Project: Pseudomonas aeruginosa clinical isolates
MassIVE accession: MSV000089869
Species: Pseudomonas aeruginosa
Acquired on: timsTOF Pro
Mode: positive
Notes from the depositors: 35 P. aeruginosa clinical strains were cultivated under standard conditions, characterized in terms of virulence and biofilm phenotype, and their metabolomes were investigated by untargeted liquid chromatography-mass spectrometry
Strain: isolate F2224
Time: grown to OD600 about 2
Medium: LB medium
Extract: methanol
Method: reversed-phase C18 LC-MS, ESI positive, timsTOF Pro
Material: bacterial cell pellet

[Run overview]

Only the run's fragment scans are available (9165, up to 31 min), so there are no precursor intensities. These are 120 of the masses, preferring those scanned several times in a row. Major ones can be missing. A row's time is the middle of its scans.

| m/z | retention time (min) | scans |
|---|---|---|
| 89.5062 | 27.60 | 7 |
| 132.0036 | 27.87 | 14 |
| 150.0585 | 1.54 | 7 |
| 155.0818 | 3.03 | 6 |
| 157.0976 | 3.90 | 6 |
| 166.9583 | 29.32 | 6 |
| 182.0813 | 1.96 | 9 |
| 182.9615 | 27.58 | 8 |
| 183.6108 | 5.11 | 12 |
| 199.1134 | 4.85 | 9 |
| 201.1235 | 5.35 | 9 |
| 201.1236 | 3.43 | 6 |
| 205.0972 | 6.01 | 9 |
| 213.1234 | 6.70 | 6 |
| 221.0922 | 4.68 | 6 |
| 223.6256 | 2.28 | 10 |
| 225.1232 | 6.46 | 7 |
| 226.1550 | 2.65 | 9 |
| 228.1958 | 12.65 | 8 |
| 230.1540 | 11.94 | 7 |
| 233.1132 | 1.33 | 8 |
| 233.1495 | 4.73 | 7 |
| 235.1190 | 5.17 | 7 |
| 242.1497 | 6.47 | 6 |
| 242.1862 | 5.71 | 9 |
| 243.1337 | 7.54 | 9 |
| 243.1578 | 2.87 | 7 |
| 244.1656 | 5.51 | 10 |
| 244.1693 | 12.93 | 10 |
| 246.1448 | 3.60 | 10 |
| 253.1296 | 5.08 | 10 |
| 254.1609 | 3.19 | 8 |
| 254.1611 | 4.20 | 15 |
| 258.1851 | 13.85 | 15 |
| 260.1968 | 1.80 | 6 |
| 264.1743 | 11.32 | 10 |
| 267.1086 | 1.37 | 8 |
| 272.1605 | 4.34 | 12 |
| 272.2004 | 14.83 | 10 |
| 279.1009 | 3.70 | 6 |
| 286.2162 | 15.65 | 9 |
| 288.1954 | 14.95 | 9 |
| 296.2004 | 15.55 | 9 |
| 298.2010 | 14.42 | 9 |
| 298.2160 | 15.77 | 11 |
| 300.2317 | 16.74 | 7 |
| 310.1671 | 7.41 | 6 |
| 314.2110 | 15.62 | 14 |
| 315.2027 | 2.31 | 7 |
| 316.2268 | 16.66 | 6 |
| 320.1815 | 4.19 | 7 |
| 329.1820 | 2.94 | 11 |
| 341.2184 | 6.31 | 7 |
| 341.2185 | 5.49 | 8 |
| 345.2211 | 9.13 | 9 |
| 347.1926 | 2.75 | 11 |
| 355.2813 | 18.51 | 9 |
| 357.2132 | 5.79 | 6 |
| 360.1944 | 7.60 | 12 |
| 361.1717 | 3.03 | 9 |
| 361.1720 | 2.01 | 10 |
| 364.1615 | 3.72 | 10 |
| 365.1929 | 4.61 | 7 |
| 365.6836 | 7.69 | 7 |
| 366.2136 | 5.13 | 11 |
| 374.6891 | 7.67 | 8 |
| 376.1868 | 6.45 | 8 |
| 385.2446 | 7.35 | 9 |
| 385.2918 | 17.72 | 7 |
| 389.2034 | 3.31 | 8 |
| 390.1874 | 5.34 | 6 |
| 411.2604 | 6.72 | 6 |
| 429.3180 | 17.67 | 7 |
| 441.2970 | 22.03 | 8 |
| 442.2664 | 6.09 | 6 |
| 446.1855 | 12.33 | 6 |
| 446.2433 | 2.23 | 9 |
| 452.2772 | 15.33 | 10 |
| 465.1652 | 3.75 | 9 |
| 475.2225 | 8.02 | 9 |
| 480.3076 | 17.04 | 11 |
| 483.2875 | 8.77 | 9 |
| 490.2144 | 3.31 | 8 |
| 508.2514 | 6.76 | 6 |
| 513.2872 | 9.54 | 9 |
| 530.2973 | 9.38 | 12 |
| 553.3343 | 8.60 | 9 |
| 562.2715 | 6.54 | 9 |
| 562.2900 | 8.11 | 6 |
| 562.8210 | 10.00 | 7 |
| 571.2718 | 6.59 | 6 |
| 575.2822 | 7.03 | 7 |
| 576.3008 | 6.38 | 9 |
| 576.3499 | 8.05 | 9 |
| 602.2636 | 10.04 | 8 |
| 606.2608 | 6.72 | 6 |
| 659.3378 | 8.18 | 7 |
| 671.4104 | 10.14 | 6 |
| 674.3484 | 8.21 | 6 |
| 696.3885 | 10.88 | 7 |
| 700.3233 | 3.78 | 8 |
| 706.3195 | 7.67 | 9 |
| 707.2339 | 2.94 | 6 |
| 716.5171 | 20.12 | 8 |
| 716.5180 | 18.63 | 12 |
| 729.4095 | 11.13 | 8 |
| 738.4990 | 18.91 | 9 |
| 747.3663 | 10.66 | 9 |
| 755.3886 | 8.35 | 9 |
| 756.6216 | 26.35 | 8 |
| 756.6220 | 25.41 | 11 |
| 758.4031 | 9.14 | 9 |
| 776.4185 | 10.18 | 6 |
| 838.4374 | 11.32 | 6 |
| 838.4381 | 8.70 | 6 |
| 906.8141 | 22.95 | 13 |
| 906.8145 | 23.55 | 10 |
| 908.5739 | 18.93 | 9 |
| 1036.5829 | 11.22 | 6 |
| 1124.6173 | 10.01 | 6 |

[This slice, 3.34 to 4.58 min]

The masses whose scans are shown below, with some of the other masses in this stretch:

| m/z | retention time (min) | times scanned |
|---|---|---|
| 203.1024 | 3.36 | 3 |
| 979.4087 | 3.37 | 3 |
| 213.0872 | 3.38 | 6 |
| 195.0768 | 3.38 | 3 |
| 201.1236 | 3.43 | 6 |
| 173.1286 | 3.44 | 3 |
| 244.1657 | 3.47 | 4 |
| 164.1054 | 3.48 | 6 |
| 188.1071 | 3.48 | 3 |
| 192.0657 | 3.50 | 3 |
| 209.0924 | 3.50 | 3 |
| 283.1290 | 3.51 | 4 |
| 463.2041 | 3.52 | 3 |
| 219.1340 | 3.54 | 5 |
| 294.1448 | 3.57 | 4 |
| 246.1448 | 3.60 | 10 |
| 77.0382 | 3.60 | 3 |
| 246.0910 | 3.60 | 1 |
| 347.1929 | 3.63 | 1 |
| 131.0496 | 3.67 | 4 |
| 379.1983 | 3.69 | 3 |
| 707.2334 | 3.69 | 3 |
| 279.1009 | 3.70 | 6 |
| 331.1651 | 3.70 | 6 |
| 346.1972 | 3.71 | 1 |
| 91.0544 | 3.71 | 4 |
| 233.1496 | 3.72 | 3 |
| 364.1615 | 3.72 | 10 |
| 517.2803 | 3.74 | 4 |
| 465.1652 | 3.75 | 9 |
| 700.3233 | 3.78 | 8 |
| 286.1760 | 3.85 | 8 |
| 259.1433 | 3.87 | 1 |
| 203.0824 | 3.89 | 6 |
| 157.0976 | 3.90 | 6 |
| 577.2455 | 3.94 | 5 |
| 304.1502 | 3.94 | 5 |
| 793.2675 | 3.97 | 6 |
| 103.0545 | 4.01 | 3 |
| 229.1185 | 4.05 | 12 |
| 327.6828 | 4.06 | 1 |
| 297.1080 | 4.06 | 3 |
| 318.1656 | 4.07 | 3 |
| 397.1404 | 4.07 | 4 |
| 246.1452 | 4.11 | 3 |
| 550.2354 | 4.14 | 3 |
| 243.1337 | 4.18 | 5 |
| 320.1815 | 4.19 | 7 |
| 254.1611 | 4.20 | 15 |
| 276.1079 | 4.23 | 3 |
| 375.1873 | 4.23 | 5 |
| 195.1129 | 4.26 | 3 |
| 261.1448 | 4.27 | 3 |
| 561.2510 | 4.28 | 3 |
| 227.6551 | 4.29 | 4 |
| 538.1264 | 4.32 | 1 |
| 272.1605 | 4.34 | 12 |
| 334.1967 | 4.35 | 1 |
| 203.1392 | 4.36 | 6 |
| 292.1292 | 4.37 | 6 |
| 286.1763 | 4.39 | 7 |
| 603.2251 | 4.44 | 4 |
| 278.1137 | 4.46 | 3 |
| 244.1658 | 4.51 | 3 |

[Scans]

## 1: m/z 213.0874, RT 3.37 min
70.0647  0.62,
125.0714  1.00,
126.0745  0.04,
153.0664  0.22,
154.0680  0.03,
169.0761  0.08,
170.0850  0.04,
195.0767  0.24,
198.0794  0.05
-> The ion is C9H13N2O4+. Likely class: Carboxylic acids and derivatives. Possibly formed in the source.
Annotated peaks:
195.0767 = C9H11N2O3+
153.0664 = C7H9N2O2+
125.0714 = C6H9N2O+
70.0647 = C4H8N+

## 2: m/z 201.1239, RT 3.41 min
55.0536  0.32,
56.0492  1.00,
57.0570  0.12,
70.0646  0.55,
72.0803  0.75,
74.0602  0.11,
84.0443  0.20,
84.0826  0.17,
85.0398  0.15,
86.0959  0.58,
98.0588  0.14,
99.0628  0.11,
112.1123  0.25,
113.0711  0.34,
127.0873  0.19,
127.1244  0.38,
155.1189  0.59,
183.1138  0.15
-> The ion is C9H17N2O3+. Likely class: Carboxylic acids and derivatives. Possibly formed in the source.
Annotated peaks:
183.1138 = C9H15N2O2+
155.1189 = C8H15N2O+
127.0873 = C6H11N2O+
113.0711 = C5H9N2O+
112.1123 = C7H14N+
86.0959 = C5H12N+
85.0398 = C3H5N2O+
84.0443 = C4H6NO+
74.0602 = C3H8NO+
72.0803 = C4H10N+
70.0646 = C4H8N+
56.0492 = C3H6N+
55.0536 = C4H7+

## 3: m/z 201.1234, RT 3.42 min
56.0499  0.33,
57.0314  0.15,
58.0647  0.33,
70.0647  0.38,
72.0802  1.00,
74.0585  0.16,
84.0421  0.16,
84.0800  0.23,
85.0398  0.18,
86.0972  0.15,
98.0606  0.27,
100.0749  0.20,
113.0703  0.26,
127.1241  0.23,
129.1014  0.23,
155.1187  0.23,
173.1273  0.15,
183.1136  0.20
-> The ion is C9H17N2O3+. Possibly formed in the source.
Annotated peaks:
183.1136 = C9H15N2O2+
155.1187 = C8H15N2O+
127.1241 = C7H15N2+
113.0703 = C5H9N2O+
100.0749 = C5H10NO+
98.0606 = C5H8NO+
86.0972 = C5H12N+
85.0398 = C3H5N2O+
84.0800 = C5H10N+
72.0802 = C4H10N+
70.0647 = C4H8N+
58.0647 = C3H8N+
56.0499 = C3H6N+

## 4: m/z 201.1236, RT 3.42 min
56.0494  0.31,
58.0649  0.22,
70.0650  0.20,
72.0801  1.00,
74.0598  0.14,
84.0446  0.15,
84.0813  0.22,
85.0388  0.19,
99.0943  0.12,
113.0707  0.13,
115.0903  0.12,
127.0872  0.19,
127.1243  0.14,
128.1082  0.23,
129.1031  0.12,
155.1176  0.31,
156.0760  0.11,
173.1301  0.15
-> Ion C9H17N2O3+, likely [M+H]+ of C9H16N2O3; structure open.
Annotated peaks:
155.1176 = C8H15N2O+
129.1031 = C6H13N2O+
128.1082 = C7H14NO+
127.0872 = C6H11N2O+
113.0707 = C5H9N2O+
85.0388 = C3H5N2O+
84.0813 = C5H10N+
84.0446 = C4H6NO+
74.0598 = C3H8NO+
72.0801 = C4H10N+
70.0650 = C4H8N+
58.0649 = C3H8N+
56.0494 = C3H6N+
Structure candidates for C9H16N2O3 [M+H]+, most likely first:
3-[(1R)-1-hydroxyethyl]-6-propan-2-ylpiperazine-2,5-dione, CC(C)C1NC(=O)C(C(C)O)NC1=O, p=14%
CC=C(NC(=O)C(N)C(C)C)C(=O)O (in silico), p=3%
not listed, p=83%

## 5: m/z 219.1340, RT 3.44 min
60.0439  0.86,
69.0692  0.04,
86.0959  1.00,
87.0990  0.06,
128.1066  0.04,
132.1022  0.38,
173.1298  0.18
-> Level 2: Serylleucine | C9H18N2O4 | [M+H]+ | CC(C)CC(NC(=O)C(N)CO)C(=O)O Regioisomers cannot be ruled out by MS2.
Annotated peaks:
132.1022 = C6H14NO2+
128.1066 = C7H14NO+
86.0959 = C5H12N+
60.0439 = C2H6NO+

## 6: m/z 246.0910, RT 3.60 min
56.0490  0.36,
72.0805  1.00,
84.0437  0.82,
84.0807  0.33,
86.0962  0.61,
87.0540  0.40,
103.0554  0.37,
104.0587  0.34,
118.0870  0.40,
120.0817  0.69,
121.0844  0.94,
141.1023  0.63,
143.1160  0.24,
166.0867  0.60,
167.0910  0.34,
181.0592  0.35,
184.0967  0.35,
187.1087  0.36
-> Fragments with one fitting formula: 120.0817 C8H10N+, 118.0870 C5H12NO2+, 86.0962 C5H12N+, 84.0807 C5H10N+, 72.0805 C4H10N+, 56.0490 C3H6N+.

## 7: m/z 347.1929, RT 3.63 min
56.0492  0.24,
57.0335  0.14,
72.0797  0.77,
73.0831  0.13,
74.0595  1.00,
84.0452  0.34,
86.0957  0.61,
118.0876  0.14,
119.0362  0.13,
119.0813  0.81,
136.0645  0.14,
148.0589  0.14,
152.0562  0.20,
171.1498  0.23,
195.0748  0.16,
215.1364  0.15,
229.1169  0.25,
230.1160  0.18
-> Fragments with one fitting formula: 171.1498 C9H19N2O+, 119.0813 C4H11N2O2+, 84.0452 C4H6NO+, 74.0595 C3H8NO+, 57.0335 C3H5O+, 56.0492 C3H6N+.

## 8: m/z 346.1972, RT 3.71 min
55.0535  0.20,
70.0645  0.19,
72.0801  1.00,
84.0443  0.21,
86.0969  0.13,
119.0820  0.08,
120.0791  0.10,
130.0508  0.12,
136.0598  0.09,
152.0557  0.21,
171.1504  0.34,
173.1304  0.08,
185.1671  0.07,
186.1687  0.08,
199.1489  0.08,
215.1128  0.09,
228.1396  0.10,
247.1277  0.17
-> Ion C15H28N3O6+, likely [M+H]+ of C15H27N3O6; structure open.
Annotated peaks:
171.1504 = C9H19N2O+
152.0557 = C4H10NO5+
136.0598 = C4H10NO4+
130.0508 = C5H8NO3+
119.0820 = C4H11N2O2+
86.0969 = C5H12N+
84.0443 = C4H6NO+
72.0801 = C4H10N+
70.0645 = C4H8N+
55.0535 = C4H7+
Structure candidates for C15H27N3O6 [M+H]+, most likely first:
Val-Val-Glu, CC(C)C(N)C(=O)NC(C(=O)NC(CCC(=O)O)C(=O)O)C(C)C, p=31%
Val-Ile-Asp, CCC(C)C(NC(=O)C(N)C(C)C)C(=O)NC(CC(=O)O)C(=O)O, p=6%
Val-Glu-Val, CC(C)C(N)C(=O)NC(CCC(=O)O)C(=O)NC(C(=O)O)C(C)C, p=6%
Val-Asp-Leu, CC(C)CC(NC(=O)C(CC(=O)O)NC(=O)C(N)C(C)C)C(=O)O, p=5%
not listed, p=52%

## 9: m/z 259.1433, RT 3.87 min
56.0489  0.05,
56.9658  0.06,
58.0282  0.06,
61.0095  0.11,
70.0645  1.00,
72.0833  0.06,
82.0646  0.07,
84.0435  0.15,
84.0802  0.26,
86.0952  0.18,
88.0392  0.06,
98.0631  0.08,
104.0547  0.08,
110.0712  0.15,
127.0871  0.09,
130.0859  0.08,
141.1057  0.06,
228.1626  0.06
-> Tentative composition C15H19N2O2+.
Annotated peaks:
130.0859 = C6H12NO2+
127.0871 = C6H11N2O+
88.0392 = C3H6NO2+
84.0802 = C5H10N+
82.0646 = C5H8N+
70.0645 = C4H8N+
58.0282 = C2H4NO+
56.0489 = C3H6N+

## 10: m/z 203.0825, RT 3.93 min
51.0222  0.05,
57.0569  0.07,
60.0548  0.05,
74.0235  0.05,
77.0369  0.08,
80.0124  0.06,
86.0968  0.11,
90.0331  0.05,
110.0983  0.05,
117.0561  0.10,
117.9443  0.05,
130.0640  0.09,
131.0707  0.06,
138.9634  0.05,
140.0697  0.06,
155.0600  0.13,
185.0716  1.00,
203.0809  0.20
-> [M+H]+ of C11H10N2O2; a weak lead is Vasicinone, O=c1c2ccccc2nc2n1CCC2O or something close to it. A better scan would help confirm this.
Annotated peaks:
203.0809 = C11H11N2O2+ (precursor)
185.0716 = C11H9N2O+
155.0600 = C10H7N2+
90.0331 = C6H4N+
80.0124 = C4H2NO+
74.0235 = C2H4NO2+
51.0222 = C4H3+
Structure candidates for C11H10N2O2 [M+H]+, most likely first:
Vasicinone, O=c1c2ccccc2nc2n1CCC2O, p=35%
2-amino-3-pyrrol-1-ylbenzoic acid, Nc1c(C(=O)O)cccc1-n1cccc1, p=4%
not listed, p=61%

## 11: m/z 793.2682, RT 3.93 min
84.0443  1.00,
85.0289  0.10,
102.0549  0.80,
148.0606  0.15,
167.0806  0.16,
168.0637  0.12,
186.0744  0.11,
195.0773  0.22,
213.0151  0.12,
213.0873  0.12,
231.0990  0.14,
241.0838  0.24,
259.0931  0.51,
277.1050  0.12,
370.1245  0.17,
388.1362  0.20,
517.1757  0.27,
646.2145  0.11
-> Fragments with one fitting formula: 102.0549 C4H8NO2+, 85.0289 C4H5O2+, 84.0443 C4H6NO+.

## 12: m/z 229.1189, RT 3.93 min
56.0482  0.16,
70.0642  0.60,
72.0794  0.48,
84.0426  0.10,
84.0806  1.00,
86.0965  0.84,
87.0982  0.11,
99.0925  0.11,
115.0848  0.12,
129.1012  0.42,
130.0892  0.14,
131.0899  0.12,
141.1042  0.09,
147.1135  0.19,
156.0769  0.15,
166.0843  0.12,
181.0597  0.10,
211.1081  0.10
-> The ion is C10H17N2O4+. A better scan would help confirm this.

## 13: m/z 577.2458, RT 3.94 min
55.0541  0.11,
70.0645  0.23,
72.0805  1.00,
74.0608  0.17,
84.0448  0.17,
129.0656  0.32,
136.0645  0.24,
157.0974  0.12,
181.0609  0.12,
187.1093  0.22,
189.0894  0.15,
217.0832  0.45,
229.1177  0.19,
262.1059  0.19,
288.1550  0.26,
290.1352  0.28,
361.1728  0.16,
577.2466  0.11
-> Ion C22H37N6O12+, likely [M+H]+ of C22H36N6O12; structure open. A better scan would help confirm this.
Annotated peaks:
577.2466 = C22H37N6O12+ (precursor)
290.1352 = C11H20N3O6+
288.1550 = C12H22N3O5+
189.0894 = C8H9N6+
181.0609 = C8H9N2O3+
157.0974 = C7H13N2O2+
129.0656 = C5H9N2O2+
84.0448 = C4H6NO+
74.0608 = C3H8NO+
72.0805 = C4H10N+
70.0645 = C4H8N+
55.0541 = C4H7+

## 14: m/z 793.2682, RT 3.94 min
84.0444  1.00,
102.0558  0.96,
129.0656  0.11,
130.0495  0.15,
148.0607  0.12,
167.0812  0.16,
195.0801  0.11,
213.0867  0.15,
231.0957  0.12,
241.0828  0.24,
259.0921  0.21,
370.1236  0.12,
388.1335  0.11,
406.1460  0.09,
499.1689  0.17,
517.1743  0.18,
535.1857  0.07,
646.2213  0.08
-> Fragments with one fitting formula: 130.0495 C5H8NO3+, 129.0656 C5H9N2O2+, 102.0558 C4H8NO2+, 84.0444 C4H6NO+.

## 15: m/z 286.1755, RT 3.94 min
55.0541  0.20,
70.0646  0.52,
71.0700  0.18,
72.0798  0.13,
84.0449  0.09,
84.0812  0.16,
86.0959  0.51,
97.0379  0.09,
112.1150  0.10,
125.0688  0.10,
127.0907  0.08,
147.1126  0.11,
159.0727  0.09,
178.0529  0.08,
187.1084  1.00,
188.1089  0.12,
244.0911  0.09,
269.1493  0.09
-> Ion C13H24N3O4+, likely [M+H]+ of C13H23N3O4; structure open.
Annotated peaks:
269.1493 = C13H21N2O4+
187.1084 = C8H15N2O3+
147.1126 = C6H15N2O2+
86.0959 = C5H12N+
84.0812 = C5H10N+
84.0449 = C4H6NO+
70.0646 = C4H8N+
55.0541 = C4H7+
Structure candidates for C13H23N3O4 [M+H]+, most likely first:
Leu-Pro-Gly, CC(C)CC(N)C(=O)N1CCCC1C(=O)NCC(=O)O, p=10%
Val-Pro-Ala, CC(NC(=O)C1CCCN1C(=O)C(N)C(C)C)C(=O)O, p=9%
Ile-Pro-Gly, CCC(C)C(N)C(=O)N1CCCC1C(=O)NCC(=O)O, p=6%
COC(=O)CNC(=O)C1CCCN1C(=O)C(N)C(C)C (in silico), p=3%
not listed, p=72%

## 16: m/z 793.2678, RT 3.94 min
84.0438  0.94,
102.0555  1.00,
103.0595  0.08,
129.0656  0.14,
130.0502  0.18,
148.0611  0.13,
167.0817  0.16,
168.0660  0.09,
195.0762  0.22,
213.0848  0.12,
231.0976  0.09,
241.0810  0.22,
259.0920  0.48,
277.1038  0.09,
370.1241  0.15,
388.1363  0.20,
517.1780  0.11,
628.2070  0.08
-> Fragments with one fitting formula: 168.0660 C8H10NO3+, 130.0502 C5H8NO3+, 129.0656 C5H9N2O2+, 102.0555 C4H8NO2+, 84.0438 C4H6NO+.

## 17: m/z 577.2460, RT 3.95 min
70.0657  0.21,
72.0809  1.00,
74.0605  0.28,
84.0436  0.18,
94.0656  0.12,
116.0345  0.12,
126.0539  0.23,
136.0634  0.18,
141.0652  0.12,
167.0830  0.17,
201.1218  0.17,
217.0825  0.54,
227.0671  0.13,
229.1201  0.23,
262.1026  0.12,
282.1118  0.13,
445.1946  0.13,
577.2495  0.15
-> Ion C22H37N6O12+, likely [M+H]+ of C22H36N6O12; structure open. A better scan would help confirm this.
Annotated peaks:
577.2495 = C22H37N6O12+ (precursor)
445.1946 = C18H29N4O9+
229.1201 = C11H13N6+
141.0652 = C6H9N2O2+
136.0634 = C7H8N2O+•
126.0539 = C4H6N4O+•
116.0345 = C4H6NO3+
94.0656 = C6H8N+
84.0436 = C4H6NO+
74.0605 = C3H8NO+
72.0809 = C4H10N+
70.0657 = C4H8N+

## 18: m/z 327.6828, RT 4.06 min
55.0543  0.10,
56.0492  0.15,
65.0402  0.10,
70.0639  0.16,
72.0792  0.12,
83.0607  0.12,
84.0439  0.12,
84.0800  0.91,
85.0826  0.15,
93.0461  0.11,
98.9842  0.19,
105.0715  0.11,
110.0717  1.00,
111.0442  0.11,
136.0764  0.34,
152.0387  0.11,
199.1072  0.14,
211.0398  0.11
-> Fragments with one fitting formula: 111.0442 C6H7O2+, 84.0439 C4H6NO+, 83.0607 C4H7N2+, 56.0492 C3H6N+, 55.0543 C4H7+.

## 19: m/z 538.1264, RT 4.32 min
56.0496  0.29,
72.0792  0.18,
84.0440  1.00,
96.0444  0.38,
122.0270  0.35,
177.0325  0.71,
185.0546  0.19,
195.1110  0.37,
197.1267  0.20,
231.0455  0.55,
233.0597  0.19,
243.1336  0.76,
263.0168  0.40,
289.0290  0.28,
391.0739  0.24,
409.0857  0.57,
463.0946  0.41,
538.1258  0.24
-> Neutral losses: C2H5NO2 to 463.0946, C5H7NO3 to 409.0857. Fragments with one fitting formula: 84.0440 C4H6NO+, 56.0496 C3H6N+.

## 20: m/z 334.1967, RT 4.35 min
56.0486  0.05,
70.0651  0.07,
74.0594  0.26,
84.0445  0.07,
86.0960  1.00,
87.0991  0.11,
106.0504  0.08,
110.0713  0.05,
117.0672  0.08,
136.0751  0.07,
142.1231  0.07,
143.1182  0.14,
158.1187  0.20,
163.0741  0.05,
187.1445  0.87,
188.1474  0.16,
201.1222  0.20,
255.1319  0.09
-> Tentative composition C14H28N3O6+.
Annotated peaks:
187.1445 = C9H19N2O2+
158.1187 = C8H16NO2+
143.1182 = C7H15N2O+
142.1231 = C8H16NO+
136.0751 = C8H10NO+
110.0713 = C5H8N3+
106.0504 = C3H8NO3+
86.0960 = C5H12N+
84.0445 = C4H6NO+
74.0594 = C3H8NO+
70.0651 = C4H8N+
56.0486 = C3H6N+
Structure candidates for C14H27N3O6 [M+H]+, most likely first:
Thr-Ile-Thr, CCC(C)C(NC(=O)C(N)C(C)O)C(=O)NC(C(=O)O)C(C)O, p=19%
Thr-Thr-Ile, CCC(C)C(NC(=O)C(NC(=O)C(N)C(C)O)C(C)O)C(=O)O, p=11%
Thr-Leu-Thr, CC(C)CC(NC(=O)C(N)C(C)O)C(=O)NC(C(=O)O)C(C)O, p=4%
Ile-Thr-Thr, CCC(C)C(N)C(=O)NC(C(=O)NC(C(=O)O)C(C)O)C(C)O, p=3%
not listed, p=63%

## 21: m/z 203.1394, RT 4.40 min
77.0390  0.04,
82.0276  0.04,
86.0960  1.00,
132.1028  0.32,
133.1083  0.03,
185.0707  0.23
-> [M+H]+ of C9H18N2O3; a weak lead is Ala-Leu, CC(C)CC(NC(=O)C(C)N)C(=O)O or something close to it. Likely class: Carboxylic acids and derivatives.
Annotated peaks:
132.1028 = C6H14NO2+
86.0960 = C5H12N+

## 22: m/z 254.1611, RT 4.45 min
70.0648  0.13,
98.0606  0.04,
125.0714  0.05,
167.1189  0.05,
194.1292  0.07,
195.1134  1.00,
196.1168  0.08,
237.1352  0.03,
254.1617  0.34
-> [M+H]+ of C11H19N5O2; a weak lead is Verpacamide A, NC(N)=NCCCC1NC(=O)C2CCCN2C1=O or something close to it. Likely class: Carboxylic acids and derivatives.
Annotated peaks:
254.1617 = C11H20N5O2+ (precursor)
195.1134 = C10H15N2O2+
194.1292 = C10H16N3O+
167.1189 = C9H15N2O+
125.0714 = C6H9N2O+
98.0606 = C5H8NO+
70.0648 = C4H8N+

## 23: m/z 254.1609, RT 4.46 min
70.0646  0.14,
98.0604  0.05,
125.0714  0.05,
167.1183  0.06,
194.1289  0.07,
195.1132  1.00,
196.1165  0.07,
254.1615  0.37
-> [M+H]+ of C11H19N5O2; a weak lead is Verpacamide A, NC(N)=NCCCC1NC(=O)C2CCCN2C1=O or something close to it. Likely class: Carboxylic acids and derivatives.
Annotated peaks:
254.1615 = C11H20N5O2+ (precursor)
195.1132 = C10H15N2O2+
194.1289 = C10H16N3O+
167.1183 = C9H15N2O+
125.0714 = C6H9N2O+
98.0604 = C5H8NO+
70.0646 = C4H8N+

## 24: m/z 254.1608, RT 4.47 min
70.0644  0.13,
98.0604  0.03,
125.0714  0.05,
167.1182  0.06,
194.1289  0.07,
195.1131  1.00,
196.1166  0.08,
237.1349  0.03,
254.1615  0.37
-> [M+H]+ of C11H19N5O2; a weak lead is Verpacamide A, NC(N)=NCCCC1NC(=O)C2CCCN2C1=O or something close to it. Likely class: Carboxylic acids and derivatives.
Annotated peaks:
254.1615 = C11H20N5O2+ (precursor)
195.1131 = C10H15N2O2+
194.1289 = C10H16N3O+
167.1182 = C9H15N2O+
125.0714 = C6H9N2O+
70.0644 = C4H8N+

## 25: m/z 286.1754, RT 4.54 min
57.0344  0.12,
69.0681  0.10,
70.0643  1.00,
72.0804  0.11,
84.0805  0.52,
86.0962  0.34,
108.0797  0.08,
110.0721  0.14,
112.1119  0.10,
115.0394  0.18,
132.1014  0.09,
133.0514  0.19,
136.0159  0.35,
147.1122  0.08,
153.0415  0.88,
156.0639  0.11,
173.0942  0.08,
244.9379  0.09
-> Tentative composition C13H24N3O4+.
Annotated peaks:
153.0415 = C7H7NO3+•
147.1122 = C6H15N2O2+
136.0159 = C7H4O3+•
133.0514 = C8H7NO+•
132.1014 = C6H14NO2+
115.0394 = C5H7O3+
112.1119 = C7H14N+
110.0721 = C5H8N3+
86.0962 = C5H12N+
84.0805 = C5H10N+
72.0804 = C4H10N+
70.0643 = C4H8N+
57.0344 = C3H5O+
Structure candidates for C13H23N3O4 [M+H]+, most likely first:
Pro-Gly-Ile, CCC(C)C(NC(=O)CNC(=O)C1CCCN1)C(=O)O, p=10%
Leu-Pro-Gly, CC(C)CC(N)C(=O)N1CCCC1C(=O)NCC(=O)O, p=7%
Pro-Ile-Gly, CCC(C)C(NC(=O)C1CCCN1)C(=O)NCC(=O)O, p=5%
not listed, p=78%

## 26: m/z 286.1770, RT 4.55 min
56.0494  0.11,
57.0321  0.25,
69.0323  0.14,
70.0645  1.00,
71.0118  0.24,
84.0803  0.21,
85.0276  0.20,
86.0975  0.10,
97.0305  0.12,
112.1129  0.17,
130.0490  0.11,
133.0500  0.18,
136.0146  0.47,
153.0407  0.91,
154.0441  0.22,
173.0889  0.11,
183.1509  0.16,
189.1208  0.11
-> Ion C13H24N3O4+, likely [M+H]+ of C13H23N3O4; structure open. A better scan would help confirm this.
Annotated peaks:
133.0500 = C5H9O4+
112.1129 = C7H14N+
86.0975 = C5H12N+
84.0803 = C5H10N+
70.0645 = C4H8N+
56.0494 = C3H6N+
Structure candidates for C13H23N3O4 [M+H]+, most likely first:
Pro-Gly-Ile, CCC(C)C(NC(=O)CNC(=O)C1CCCN1)C(=O)O, p=10%
Pro-Ile-Gly, CCC(C)C(NC(=O)C1CCCN1)C(=O)NCC(=O)O, p=8%
Leu-Pro-Gly, CC(C)CC(N)C(=O)N1CCCC1C(=O)NCC(=O)O, p=6%
not listed, p=76%

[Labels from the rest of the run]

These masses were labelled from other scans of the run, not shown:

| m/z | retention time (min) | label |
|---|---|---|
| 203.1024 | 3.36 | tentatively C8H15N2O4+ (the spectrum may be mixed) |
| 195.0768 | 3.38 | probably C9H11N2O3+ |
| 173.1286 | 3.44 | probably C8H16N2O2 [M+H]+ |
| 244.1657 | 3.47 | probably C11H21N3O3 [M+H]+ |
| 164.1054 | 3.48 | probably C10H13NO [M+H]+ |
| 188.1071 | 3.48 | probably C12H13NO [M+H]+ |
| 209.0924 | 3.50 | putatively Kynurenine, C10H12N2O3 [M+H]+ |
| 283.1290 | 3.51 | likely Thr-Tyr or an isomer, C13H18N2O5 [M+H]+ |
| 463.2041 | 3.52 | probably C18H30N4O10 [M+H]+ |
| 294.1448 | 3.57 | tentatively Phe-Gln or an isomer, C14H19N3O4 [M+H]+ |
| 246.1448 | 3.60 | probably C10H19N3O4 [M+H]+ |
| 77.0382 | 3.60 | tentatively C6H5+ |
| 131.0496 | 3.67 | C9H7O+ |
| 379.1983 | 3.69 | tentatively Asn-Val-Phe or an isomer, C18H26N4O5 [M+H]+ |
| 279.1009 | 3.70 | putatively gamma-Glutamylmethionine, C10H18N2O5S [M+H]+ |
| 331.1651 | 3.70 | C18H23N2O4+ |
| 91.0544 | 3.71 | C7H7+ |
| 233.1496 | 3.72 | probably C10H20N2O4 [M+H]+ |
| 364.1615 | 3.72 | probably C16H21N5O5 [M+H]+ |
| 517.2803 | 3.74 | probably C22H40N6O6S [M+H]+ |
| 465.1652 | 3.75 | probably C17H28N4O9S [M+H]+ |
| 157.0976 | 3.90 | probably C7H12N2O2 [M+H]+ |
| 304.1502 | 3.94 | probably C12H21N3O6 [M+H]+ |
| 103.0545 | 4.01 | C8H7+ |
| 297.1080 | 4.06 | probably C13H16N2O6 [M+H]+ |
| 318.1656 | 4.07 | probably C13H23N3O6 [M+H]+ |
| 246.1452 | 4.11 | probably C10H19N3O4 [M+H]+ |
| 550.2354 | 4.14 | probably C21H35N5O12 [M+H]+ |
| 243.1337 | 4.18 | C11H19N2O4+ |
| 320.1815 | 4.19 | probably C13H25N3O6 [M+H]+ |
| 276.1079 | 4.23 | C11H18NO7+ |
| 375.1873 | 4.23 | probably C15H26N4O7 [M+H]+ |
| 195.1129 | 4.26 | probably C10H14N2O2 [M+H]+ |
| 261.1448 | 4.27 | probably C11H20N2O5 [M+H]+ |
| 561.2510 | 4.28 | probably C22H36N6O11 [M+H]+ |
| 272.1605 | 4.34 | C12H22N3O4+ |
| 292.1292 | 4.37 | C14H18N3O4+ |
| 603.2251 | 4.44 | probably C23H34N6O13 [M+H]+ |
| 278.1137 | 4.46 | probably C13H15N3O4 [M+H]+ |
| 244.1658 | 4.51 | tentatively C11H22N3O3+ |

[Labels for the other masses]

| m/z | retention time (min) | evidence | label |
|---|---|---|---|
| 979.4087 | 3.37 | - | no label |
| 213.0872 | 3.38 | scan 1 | C9H13N2O4+ |
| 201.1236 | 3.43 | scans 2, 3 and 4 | probably C9H16N2O3 [M+H]+ |
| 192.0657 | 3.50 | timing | probably [M+H-NH3]+ of the molecule that gives 209.0924 (putatively Kynurenine) |
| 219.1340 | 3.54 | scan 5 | putatively Serylleucine or an isomer, C9H18N2O4 [M+H]+ |
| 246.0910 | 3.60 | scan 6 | no label |
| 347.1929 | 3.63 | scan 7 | no label |
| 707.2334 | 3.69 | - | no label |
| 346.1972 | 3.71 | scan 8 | probably C15H27N3O6 [M+H]+ |
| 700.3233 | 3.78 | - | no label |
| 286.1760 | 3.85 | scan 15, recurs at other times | probably C13H23N3O4 [M+H]+ (perhaps background, or a peak's tail) |
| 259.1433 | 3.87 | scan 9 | tentatively C15H19N2O2+ |
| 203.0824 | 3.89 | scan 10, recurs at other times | tentatively Vasicinone or an isomer, C11H10N2O2 [M+H]+ (perhaps background, or a peak's tail) |
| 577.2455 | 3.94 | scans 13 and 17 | probably C22H36N6O12 [M+H]+ |
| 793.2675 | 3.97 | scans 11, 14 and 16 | no label |
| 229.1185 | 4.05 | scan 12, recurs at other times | probably C10H17N2O4+ (perhaps background, or a peak's tail) |
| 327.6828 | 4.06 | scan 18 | no label |
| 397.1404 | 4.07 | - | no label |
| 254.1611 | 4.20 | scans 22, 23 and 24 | tentatively Verpacamide A or an isomer, C11H19N5O2 [M+H]+ |
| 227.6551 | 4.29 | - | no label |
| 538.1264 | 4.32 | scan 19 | no label |
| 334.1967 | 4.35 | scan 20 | tentatively C14H28N3O6+ |
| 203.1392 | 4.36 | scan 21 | tentatively Ala-Leu or an isomer, C9H18N2O3 [M+H]+ |
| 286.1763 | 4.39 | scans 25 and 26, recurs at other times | probably C13H23N3O4 [M+H]+ (perhaps background, or a peak's tail) |

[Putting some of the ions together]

- At 3.50 min, 2 masses probably come from one molecule, putatively Kynurenine (C10H12N2O3): 209.0924 [M+H]+ and 192.0657 [M+H-NH3]+.